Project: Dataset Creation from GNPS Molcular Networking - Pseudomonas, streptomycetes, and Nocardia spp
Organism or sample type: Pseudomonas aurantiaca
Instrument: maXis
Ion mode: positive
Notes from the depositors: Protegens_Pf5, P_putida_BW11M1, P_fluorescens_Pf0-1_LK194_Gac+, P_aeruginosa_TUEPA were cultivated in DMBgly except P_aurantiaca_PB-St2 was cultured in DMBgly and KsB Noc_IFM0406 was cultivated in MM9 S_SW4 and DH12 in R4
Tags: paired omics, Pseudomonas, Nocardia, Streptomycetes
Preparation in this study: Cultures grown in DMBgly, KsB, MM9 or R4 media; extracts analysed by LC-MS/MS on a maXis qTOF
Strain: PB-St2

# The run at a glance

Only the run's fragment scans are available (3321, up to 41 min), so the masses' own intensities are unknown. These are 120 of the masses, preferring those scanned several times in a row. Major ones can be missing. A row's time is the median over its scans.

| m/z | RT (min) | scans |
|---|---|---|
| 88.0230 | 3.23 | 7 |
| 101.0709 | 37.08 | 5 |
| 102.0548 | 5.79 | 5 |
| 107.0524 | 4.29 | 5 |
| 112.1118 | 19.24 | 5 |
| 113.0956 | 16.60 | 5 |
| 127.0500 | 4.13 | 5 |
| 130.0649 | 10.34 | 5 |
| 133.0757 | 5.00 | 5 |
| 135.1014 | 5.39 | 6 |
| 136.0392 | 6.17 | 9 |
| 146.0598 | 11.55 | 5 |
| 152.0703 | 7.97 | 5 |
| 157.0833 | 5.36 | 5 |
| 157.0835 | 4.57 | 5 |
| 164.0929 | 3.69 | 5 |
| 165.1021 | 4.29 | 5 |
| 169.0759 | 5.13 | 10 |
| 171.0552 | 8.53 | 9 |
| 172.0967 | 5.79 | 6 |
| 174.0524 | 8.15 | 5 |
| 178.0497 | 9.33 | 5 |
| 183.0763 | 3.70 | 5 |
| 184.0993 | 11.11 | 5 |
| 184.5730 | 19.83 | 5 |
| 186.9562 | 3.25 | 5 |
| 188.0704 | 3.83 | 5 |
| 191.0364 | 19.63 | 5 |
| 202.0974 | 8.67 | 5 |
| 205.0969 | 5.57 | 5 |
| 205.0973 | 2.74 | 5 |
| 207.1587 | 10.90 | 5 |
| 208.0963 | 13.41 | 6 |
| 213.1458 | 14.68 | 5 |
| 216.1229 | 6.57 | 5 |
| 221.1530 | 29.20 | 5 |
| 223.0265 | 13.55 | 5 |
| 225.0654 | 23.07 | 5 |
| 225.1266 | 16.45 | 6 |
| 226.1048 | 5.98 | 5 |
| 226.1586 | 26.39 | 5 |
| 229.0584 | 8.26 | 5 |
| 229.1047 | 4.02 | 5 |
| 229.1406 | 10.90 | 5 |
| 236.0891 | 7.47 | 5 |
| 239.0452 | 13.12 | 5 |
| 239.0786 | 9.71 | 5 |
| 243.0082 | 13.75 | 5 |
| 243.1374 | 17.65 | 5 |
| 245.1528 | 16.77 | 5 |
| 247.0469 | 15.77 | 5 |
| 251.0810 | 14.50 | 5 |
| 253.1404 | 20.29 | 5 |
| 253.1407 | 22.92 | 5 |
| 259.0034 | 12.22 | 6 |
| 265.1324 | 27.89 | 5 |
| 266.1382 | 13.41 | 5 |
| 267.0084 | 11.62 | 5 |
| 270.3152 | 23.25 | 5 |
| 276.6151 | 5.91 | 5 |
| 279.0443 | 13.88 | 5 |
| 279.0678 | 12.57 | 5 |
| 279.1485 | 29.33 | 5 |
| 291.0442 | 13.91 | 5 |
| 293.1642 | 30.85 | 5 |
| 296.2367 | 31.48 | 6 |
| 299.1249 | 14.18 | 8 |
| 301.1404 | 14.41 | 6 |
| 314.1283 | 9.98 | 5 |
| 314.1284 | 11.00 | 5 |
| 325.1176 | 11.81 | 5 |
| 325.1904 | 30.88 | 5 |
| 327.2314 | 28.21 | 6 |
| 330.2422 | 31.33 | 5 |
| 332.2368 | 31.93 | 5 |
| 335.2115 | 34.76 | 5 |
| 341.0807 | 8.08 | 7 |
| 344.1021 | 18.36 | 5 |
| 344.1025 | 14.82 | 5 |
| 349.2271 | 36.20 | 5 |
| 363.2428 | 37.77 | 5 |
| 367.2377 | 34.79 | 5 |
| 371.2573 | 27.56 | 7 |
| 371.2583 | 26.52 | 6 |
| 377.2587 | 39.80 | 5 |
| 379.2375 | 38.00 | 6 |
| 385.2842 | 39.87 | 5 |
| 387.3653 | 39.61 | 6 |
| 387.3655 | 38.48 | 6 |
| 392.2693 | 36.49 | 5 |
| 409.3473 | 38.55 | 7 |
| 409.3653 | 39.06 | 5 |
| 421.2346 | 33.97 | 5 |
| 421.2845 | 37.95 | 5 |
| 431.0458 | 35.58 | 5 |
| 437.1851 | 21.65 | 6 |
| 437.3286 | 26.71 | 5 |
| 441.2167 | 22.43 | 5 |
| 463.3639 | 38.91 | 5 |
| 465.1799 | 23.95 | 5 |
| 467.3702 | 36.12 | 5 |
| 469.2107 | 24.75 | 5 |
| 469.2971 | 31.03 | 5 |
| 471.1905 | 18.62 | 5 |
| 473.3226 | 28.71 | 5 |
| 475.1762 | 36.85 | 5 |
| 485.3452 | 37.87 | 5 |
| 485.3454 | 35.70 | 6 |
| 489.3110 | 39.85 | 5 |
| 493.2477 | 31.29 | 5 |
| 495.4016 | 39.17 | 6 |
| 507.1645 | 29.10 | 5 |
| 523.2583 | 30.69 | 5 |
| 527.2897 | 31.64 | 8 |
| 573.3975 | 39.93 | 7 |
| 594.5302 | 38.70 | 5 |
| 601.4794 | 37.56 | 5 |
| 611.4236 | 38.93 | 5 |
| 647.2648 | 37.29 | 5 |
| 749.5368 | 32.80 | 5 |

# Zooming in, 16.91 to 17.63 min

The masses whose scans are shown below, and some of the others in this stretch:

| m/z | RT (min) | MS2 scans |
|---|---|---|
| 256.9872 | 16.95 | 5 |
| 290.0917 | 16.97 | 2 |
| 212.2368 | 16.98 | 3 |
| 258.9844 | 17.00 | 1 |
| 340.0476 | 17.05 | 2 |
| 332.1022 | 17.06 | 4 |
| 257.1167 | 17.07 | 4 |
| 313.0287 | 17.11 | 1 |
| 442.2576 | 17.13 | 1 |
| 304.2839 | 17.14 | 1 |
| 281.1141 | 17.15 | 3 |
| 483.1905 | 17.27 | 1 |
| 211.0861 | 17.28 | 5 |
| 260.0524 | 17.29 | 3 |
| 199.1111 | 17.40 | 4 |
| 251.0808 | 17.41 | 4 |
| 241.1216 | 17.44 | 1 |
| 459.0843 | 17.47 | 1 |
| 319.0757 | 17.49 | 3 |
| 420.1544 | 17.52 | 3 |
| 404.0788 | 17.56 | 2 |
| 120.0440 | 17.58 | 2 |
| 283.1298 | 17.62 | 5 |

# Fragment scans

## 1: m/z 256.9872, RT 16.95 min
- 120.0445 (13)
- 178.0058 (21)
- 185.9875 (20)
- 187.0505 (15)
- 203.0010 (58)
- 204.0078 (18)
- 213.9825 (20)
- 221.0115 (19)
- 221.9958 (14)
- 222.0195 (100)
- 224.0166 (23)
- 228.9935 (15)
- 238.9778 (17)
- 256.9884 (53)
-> C10H7Cl2N2O2+; most likely C10H6Cl2N2O2 as [M+H]+. No structure assigned.
Assigned peaks: 120.0445: C7H6NO+; 178.0058: C9H5ClNO+ loss of CH2ClNO; 185.9875: C8H6Cl2N+ loss of C2HNO2; 187.0505: C10H7N2O2+ loss of Cl2; 204.0078: C10H5ClN2O+•; 213.9825: C9H6Cl2NO+ loss of HNCO; 221.0115: C10H6ClN2O2+ loss of HCl; 222.0195: C10H7ClN2O2+•; 228.9935: C9H7Cl2N2O+ loss of CO; 238.9778: C10H5Cl2N2O+ loss of H2O; 256.9884: C10H7Cl2N2O2+ precursor

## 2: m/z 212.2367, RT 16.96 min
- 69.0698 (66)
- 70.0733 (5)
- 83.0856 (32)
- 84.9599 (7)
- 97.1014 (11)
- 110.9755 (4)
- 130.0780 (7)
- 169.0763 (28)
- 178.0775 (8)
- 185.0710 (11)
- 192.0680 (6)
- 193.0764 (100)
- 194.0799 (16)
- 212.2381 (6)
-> Composition C14H30N+; not identified further.

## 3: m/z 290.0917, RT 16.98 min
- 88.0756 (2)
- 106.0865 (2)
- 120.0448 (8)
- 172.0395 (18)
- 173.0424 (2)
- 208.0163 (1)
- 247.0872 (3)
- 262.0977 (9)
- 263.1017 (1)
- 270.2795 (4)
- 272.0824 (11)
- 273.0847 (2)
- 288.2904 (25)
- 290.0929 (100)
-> C17H12N3O2+; most likely C17H11N3O2 as [M+H]+. No structure assigned.
Assigned peaks: 120.0448: C7H6NO+; 172.0395: C10H6NO2+; 247.0872: C16H11N2O+ loss of HNCO; 262.0977: C16H12N3O+ loss of CO; 272.0824: C17H10N3O+ loss of H2O; 290.0929: C17H12N3O2+ precursor
Possible structures for C17H11N3O2 [M+H]+ (probability): O=C1Nc2ccccc2C1=Cc1nc2ccccc2c(=O)[nH]1: 0.18; 3-[(E)-(2-oxo-1H-indol-3-ylidene)methyl]-1H-cinnolin-4-one, O=C1Nc2ccccc2C1=Cc1n[nH]c2ccccc2c1=O: 0.04; other: 0.78

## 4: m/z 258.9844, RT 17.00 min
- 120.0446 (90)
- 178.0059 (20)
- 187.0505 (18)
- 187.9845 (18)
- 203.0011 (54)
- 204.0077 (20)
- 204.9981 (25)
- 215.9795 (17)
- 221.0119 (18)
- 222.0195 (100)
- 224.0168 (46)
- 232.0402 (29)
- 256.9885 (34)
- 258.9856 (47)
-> Tentative composition C10H7Cl2N2O2+. What was isolated is the M+2 isotope of that ion.

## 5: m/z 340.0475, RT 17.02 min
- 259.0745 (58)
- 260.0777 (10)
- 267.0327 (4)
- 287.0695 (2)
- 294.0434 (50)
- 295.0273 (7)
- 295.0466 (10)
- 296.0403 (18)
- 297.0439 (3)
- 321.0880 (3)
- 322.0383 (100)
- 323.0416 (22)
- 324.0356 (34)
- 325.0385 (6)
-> C17H11ClN3O3+; most likely C17H10ClN3O3 as [M+H]+. No structure assigned.
Assigned peaks: 259.0745: C16H9N3O+•; 267.0327: C15H8ClN2O+ loss of C2H3NO2; 294.0434: C16H9ClN3O+ loss of CH2O2; 295.0273: C16H8ClN2O2+ loss of CH3NO; 322.0383: C17H9ClN3O2+ loss of H2O

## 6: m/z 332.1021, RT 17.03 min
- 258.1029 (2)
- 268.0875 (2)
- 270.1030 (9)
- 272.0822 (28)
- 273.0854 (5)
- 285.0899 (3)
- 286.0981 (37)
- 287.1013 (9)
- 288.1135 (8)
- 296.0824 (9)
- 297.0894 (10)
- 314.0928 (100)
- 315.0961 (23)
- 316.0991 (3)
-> C19H14N3O3+; most likely C19H13N3O3 as [M+H]+. No structure assigned.
Assigned peaks: 270.1030: C18H12N3+ loss of CH2O3; 272.0822: C17H10N3O+ loss of C2H4O2; 286.0981: C18H12N3O+ loss of CH2O2; 288.1135: C18H14N3O+ loss of CO2; 296.0824: C19H10N3O+ loss of 2 H2O; 297.0894: C19H11N3O+•; 314.0928: C19H12N3O2+ loss of H2O
Possible structures for C19H13N3O3 [M+H]+ (probability): O=C(O)c1ccccc1Nc1cccc2nc3c(O)cccc3nc12 (in silico): 0.13; other: 0.87

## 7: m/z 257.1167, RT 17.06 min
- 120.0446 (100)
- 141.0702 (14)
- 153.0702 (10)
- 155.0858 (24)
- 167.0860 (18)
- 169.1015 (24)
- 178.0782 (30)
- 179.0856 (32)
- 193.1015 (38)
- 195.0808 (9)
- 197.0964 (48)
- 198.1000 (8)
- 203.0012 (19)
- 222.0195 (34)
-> Composition C16H17O3+; not identified further.
Assigned peaks: 141.0702: C11H9+; 153.0702: C12H9+; 155.0858: C12H11+; 167.0860: C13H11+ loss of C3H6O3; 169.1015: C13H13+ loss of C3H4O3; 178.0782: C14H10+•; 179.0856: C14H11+ loss of C2H6O3; 193.1015: C15H13+ loss of CH2O2 + H2O; 195.0808: C14H11O+ loss of C2H6O2; 197.0964: C14H13O+ loss of C2H4O2

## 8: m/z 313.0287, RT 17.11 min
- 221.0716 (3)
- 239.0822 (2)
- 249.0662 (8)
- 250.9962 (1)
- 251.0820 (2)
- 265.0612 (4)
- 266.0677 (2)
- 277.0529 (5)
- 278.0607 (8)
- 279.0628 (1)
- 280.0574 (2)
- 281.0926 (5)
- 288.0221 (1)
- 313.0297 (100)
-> C17H11Cl2N2+; most likely C17H10Cl2N2 as [M+H]+. No structure assigned.

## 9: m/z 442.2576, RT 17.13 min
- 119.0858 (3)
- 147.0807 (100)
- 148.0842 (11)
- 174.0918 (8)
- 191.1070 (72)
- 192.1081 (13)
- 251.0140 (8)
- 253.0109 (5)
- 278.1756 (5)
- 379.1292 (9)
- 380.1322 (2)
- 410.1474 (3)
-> Tentative composition C26H36NO5+.
Assigned peaks: 147.0807: C10H11O+; 174.0918: C11H12NO+; 191.1070: C12H15O2+; 278.1756: C16H24NO3+

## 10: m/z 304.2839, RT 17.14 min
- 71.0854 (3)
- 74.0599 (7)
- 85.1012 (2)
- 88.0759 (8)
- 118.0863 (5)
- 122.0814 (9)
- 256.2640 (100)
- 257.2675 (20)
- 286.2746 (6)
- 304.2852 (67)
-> [M+H]+ of C17H37NO3; a weak lead is N,N-bis(2-hydroxyethyl)tridecan-1-amine oxide, CCCCCCCCCCCCC[N+]([O-])(CCO)CCO or something close to it. Likely class: Organonitrogen compounds.
Assigned peaks: 74.0599: C3H8NO+; 88.0759: C4H10NO+; 118.0863: C5H12NO2+; 122.0814: C4H12NO3+; 256.2640: C16H34NO+ loss of CH4O2; 286.2746: C17H36NO2+ loss of H2O; 304.2852: C17H38NO3+ precursor

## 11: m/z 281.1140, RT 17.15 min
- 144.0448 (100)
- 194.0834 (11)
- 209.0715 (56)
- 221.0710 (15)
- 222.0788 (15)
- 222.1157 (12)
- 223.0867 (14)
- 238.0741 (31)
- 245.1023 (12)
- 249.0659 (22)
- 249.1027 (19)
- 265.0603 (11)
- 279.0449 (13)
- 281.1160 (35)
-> Tentative composition C14H13N6O+. A better scan would help confirm this.
Assigned peaks: 144.0448: C9H6NO+; 222.0788: C12H8N5+ loss of C2H5NO; 238.0741: C12H8N5O+ loss of C2H5N; 249.0659: C13H7N5O+•

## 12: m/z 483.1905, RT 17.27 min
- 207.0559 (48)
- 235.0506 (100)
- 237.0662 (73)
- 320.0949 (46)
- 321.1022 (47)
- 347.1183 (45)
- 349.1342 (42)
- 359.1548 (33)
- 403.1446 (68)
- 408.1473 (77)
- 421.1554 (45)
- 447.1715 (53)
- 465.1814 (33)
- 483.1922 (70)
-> Tentative composition C29H27N2O5+.
Assigned peaks: 207.0559: C13H7N2O+; 237.0662: C14H9N2O2+; 320.0949: C22H12N2O+•; 321.1022: C22H13N2O+; 347.1183: C24H15N2O+; 349.1342: C24H17N2O+; 359.1548: C26H19N2+; 403.1446: C27H19N2O2+; 408.1473: C26H20N2O3+•; 421.1554: C27H21N2O3+ loss of C2H6O2; 447.1715: C29H23N2O3+ loss of 2 H2O; 465.1814: C29H25N2O4+ loss of H2O; 483.1922: C29H27N2O5+ precursor

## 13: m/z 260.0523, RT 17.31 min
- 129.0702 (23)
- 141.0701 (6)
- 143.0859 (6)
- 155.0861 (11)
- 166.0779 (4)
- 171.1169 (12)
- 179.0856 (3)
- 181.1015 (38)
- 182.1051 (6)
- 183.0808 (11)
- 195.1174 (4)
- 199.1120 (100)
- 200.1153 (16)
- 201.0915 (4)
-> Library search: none. No formula scored well.

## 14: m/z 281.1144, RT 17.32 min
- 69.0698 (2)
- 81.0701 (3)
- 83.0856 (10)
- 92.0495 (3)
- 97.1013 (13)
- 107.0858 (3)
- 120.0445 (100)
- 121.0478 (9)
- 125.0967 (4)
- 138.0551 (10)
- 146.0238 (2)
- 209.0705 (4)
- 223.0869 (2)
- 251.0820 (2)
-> C14H13N6O+; most likely C14H12N6O as [M+H]+. No structure assigned.
Assigned peaks: 120.0445: C7H6NO+

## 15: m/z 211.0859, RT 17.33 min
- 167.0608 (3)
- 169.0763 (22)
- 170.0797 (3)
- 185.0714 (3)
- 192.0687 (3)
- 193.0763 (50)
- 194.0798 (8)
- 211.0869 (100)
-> 1-acetyl beta carboline, C13H10N2O, [M+H]+, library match (level 2). SMILES CC(=O)c1nccc2c1[nH]c1ccccc12.
Assigned peaks: 167.0608: C11H7N2+ loss of C2H4O; 169.0763: C11H9N2+ loss of C2H2O; 185.0714: C11H9N2O+ loss of C2H2; 193.0763: C13H9N2+ loss of H2O; 211.0869: C13H11N2O+ precursor

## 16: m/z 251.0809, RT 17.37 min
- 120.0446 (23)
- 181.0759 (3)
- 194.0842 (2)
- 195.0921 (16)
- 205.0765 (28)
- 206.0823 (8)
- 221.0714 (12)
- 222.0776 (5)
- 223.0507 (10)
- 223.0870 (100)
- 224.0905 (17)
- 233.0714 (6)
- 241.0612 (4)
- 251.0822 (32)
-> C15H11N2O2+; most likely C15H10N2O2 as [M+H]+. No structure assigned.
Assigned peaks: 120.0446: C7H6NO+; 195.0921: C13H11N2+ loss of C2O2; 205.0765: C14H9N2+ loss of CH2O2; 221.0714: C14H9N2O+ loss of CH2O; 223.0507: C13H7N2O2+ loss of C2H4; 223.0870: C14H11N2O+ loss of CO; 233.0714: C15H9N2O+ loss of H2O; 251.0822: C15H11N2O2+ precursor
Possible structures for C15H10N2O2 [M+H]+ (probability): O=c1c(CO)cc2nccc3c4ccccc4n1c23: 0.17; other: 0.83

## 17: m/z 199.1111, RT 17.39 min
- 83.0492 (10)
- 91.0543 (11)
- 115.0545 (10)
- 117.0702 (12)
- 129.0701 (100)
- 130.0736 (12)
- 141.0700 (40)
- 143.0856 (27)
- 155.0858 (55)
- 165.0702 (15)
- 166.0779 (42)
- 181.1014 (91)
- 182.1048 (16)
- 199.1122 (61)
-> Composition C14H15O+; not identified further.
Assigned peaks: 83.0492: C5H7O+; 91.0543: C7H7+; 115.0545: C9H7+ loss of C5H8O; 117.0702: C9H9+ loss of C5H6O; 129.0701: C10H9+ loss of C4H6O; 141.0700: C11H9+ loss of C3H6O; 143.0856: C11H11+ loss of C3H4O; 155.0858: C12H11+ loss of C2H4O; 165.0702: C13H9+; 166.0779: C13H10+•; 181.1014: C14H13+ loss of H2O; 199.1122: C14H15O+ precursor

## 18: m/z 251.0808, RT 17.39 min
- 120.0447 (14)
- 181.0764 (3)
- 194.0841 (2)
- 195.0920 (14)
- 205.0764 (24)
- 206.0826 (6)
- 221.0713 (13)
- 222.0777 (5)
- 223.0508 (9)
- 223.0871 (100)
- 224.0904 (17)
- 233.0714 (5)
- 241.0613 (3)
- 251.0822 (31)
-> C15H11N2O2+; most likely C15H10N2O2 as [M+H]+. No structure assigned.
Assigned peaks: 120.0447: C7H6NO+; 195.0920: C13H11N2+ loss of C2O2; 205.0764: C14H9N2+ loss of CH2O2; 221.0713: C14H9N2O+ loss of CH2O; 223.0508: C13H7N2O2+ loss of C2H4; 223.0871: C14H11N2O+ loss of CO; 233.0714: C15H9N2O+ loss of H2O; 251.0822: C15H11N2O2+ precursor
Possible structures for C15H10N2O2 [M+H]+ (probability): O=c1c(CO)cc2nccc3c4ccccc4n1c23: 0.17; other: 0.83

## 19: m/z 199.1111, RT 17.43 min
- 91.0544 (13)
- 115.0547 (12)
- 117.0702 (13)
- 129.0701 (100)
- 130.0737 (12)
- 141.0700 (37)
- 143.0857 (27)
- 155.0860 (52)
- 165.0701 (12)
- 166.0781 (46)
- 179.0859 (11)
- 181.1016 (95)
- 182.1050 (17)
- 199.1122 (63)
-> Composition C14H15O+; not identified further.
Assigned peaks: 91.0544: C7H7+; 115.0547: C9H7+ loss of C5H8O; 117.0702: C9H9+ loss of C5H6O; 129.0701: C10H9+ loss of C4H6O; 141.0700: C11H9+ loss of C3H6O; 143.0857: C11H11+ loss of C3H4O; 155.0860: C12H11+ loss of C2H4O; 165.0701: C13H9+; 166.0781: C13H10+•; 181.1016: C14H13+ loss of H2O; 199.1122: C14H15O+ precursor

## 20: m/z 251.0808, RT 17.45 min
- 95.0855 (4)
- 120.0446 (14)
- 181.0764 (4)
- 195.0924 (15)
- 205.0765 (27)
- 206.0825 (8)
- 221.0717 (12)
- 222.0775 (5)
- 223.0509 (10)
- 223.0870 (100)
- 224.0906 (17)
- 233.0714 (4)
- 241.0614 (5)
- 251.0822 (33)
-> Composition C15H11N2O2+; not identified further.
Assigned peaks: 120.0446: C7H6NO+; 181.0764: C12H9N2+ loss of C3H2O2; 195.0924: C13H11N2+ loss of C2O2; 205.0765: C14H9N2+ loss of CH2O2; 221.0717: C14H9N2O+ loss of CH2O; 223.0509: C13H7N2O2+ loss of C2H4; 223.0870: C14H11N2O+ loss of CO; 233.0714: C15H9N2O+ loss of H2O; 251.0822: C15H11N2O2+ precursor

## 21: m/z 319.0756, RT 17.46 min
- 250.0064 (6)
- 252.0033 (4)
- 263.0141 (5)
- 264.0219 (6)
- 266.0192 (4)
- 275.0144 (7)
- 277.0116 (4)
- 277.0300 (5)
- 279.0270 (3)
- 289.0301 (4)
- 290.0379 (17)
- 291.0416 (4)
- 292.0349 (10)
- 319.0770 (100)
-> C17H17Cl2N2+; most likely C17H16Cl2N2 as [M+H]+. No structure assigned.
Assigned peaks: 250.0064: C12H8Cl2N2+•; 263.0141: C13H9Cl2N2+ loss of C4H8; 264.0219: C13H10Cl2N2+•; 275.0144: C14H9Cl2N2+ loss of C3H8; 277.0300: C14H11Cl2N2+ loss of C3H6; 289.0301: C15H11Cl2N2+ loss of C2H6; 290.0379: C15H12Cl2N2+•; 319.0770: C17H17Cl2N2+ precursor

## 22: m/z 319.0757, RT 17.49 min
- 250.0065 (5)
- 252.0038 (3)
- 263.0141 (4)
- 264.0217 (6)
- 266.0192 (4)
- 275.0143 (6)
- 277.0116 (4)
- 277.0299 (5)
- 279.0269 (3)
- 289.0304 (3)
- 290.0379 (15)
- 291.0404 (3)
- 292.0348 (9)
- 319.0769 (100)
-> C17H17Cl2N2+; most likely C17H16Cl2N2 as [M+H]+. No structure assigned.
Assigned peaks: 250.0065: C12H8Cl2N2+•; 263.0141: C13H9Cl2N2+ loss of C4H8; 264.0217: C13H10Cl2N2+•; 275.0143: C14H9Cl2N2+ loss of C3H8; 277.0299: C14H11Cl2N2+ loss of C3H6; 289.0304: C15H11Cl2N2+ loss of C2H6; 290.0379: C15H12Cl2N2+•; 319.0769: C17H17Cl2N2+ precursor

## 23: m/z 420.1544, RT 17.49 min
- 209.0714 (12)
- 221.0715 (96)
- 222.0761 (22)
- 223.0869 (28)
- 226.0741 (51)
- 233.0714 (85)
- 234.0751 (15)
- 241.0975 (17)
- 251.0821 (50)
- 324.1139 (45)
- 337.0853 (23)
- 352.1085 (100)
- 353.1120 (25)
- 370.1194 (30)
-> C23H22N3O5+; most likely C23H21N3O5 as [M+H]+. No structure assigned.
Assigned peaks: 209.0714: C13H9N2O+; 221.0715: C14H9N2O+; 223.0869: C14H11N2O+; 226.0741: C13H10N2O2+•; 233.0714: C15H9N2O+; 241.0975: C14H13N2O2+; 251.0821: C15H11N2O2+; 324.1139: C21H14N3O+; 352.1085: C22H14N3O2+; 370.1194: C22H16N3O3+

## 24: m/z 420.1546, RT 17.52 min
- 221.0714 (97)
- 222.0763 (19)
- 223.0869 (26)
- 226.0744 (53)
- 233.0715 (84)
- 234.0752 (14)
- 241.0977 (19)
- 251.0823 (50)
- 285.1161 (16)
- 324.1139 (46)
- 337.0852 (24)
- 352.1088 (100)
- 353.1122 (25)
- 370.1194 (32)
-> C23H22N3O5+; most likely C23H21N3O5 as [M+H]+. No structure assigned.
Assigned peaks: 221.0714: C14H9N2O+; 223.0869: C14H11N2O+; 226.0744: C13H10N2O2+•; 233.0715: C15H9N2O+; 241.0977: C14H13N2O2+; 251.0823: C15H11N2O2+; 285.1161: C20H15NO+•; 324.1139: C21H14N3O+; 352.1088: C22H14N3O2+; 370.1194: C22H16N3O3+

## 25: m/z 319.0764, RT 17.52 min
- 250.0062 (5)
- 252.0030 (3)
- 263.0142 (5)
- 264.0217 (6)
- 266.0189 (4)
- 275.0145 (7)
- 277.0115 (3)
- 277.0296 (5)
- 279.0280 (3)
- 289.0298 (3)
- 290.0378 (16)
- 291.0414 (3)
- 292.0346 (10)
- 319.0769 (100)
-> C17H17Cl2N2+; most likely C17H16Cl2N2 as [M+H]+. No structure assigned.
Assigned peaks: 250.0062: C12H8Cl2N2+•; 263.0142: C13H9Cl2N2+ loss of C4H8; 264.0217: C13H10Cl2N2+•; 275.0145: C14H9Cl2N2+ loss of C3H8; 277.0296: C14H11Cl2N2+ loss of C3H6; 289.0298: C15H11Cl2N2+ loss of C2H6; 290.0378: C15H12Cl2N2+•; 319.0769: C17H17Cl2N2+ precursor

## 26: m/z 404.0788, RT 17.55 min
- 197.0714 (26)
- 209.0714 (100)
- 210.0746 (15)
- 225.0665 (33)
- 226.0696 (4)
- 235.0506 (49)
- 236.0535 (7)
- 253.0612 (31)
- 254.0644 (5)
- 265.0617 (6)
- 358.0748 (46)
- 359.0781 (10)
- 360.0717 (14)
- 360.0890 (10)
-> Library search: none. No formula scored well. Neutral losses: CO2 to 360.0890, CH2O2 to 358.0748.

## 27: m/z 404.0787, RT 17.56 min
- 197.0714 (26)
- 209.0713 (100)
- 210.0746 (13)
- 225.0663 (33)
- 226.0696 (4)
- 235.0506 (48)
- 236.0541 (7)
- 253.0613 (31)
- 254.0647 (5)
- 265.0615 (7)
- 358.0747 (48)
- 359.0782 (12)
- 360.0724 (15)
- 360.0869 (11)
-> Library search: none. Ranked ion formulas (unconfirmed): C20H19FNO3S2+ 0.17. Neutral losses: CH2O2 to 358.0747.

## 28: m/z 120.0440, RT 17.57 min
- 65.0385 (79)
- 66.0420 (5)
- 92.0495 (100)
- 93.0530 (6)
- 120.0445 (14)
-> Composition C7H6NO+; not identified further.
Assigned peaks: 65.0385: C5H5+ loss of C2HNO; 92.0495: C6H6N+ loss of CO; 120.0445: C7H6NO+ precursor

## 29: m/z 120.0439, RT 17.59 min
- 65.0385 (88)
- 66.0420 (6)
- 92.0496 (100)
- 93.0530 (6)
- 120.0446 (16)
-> Composition C7H6NO+; not identified further.
Assigned peaks: 65.0385: C5H5+ loss of C2HNO; 92.0496: C6H6N+ loss of CO; 120.0446: C7H6NO+ precursor

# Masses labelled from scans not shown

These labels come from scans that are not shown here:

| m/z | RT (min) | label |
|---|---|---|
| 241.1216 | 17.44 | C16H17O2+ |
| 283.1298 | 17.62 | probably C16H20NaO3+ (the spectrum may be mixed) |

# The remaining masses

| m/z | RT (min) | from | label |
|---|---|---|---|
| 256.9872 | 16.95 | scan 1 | probably C10H6Cl2N2O2 [M+H]+ |
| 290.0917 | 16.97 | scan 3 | probably C17H11N3O2 [M+H]+ |
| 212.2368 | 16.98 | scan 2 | probably C14H30N+ |
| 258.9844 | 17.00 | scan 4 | perhaps an isotope peak of C10H7Cl2N2O2+ |
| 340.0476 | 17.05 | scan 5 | probably C17H10ClN3O3 [M+H]+ |
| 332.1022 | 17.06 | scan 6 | probably C19H13N3O3 [M+H]+ |
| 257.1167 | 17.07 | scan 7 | C16H17O3+ |
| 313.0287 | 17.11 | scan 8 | probably C17H10Cl2N2 [M+H]+ |
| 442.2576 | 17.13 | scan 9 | tentatively C26H36NO5+ |
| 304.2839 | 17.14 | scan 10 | tentatively N,N-bis(2-hydroxyethyl)tridecan-1-amine oxide or an isomer, C17H37NO3 [M+H]+, usually a lab contaminant |
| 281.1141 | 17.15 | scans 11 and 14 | probably C14H12N6O [M+H]+ |
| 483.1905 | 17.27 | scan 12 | tentatively C29H27N2O5+ |
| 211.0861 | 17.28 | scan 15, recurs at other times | putatively 1-acetyl beta carboline, C13H10N2O [M+H]+ (perhaps background, or a peak's tail) |
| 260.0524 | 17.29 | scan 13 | unknown |
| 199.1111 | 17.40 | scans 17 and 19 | C14H15O+ |
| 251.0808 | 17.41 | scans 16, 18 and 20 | probably C15H10N2O2 [M+H]+ |
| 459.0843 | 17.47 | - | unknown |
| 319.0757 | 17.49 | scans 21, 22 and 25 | probably C17H16Cl2N2 [M+H]+ |
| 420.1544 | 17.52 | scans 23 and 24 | probably C23H21N3O5 [M+H]+ |
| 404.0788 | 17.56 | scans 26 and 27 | unknown |
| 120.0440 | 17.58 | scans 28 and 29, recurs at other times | C7H6NO+ (perhaps background, or a peak's tail) |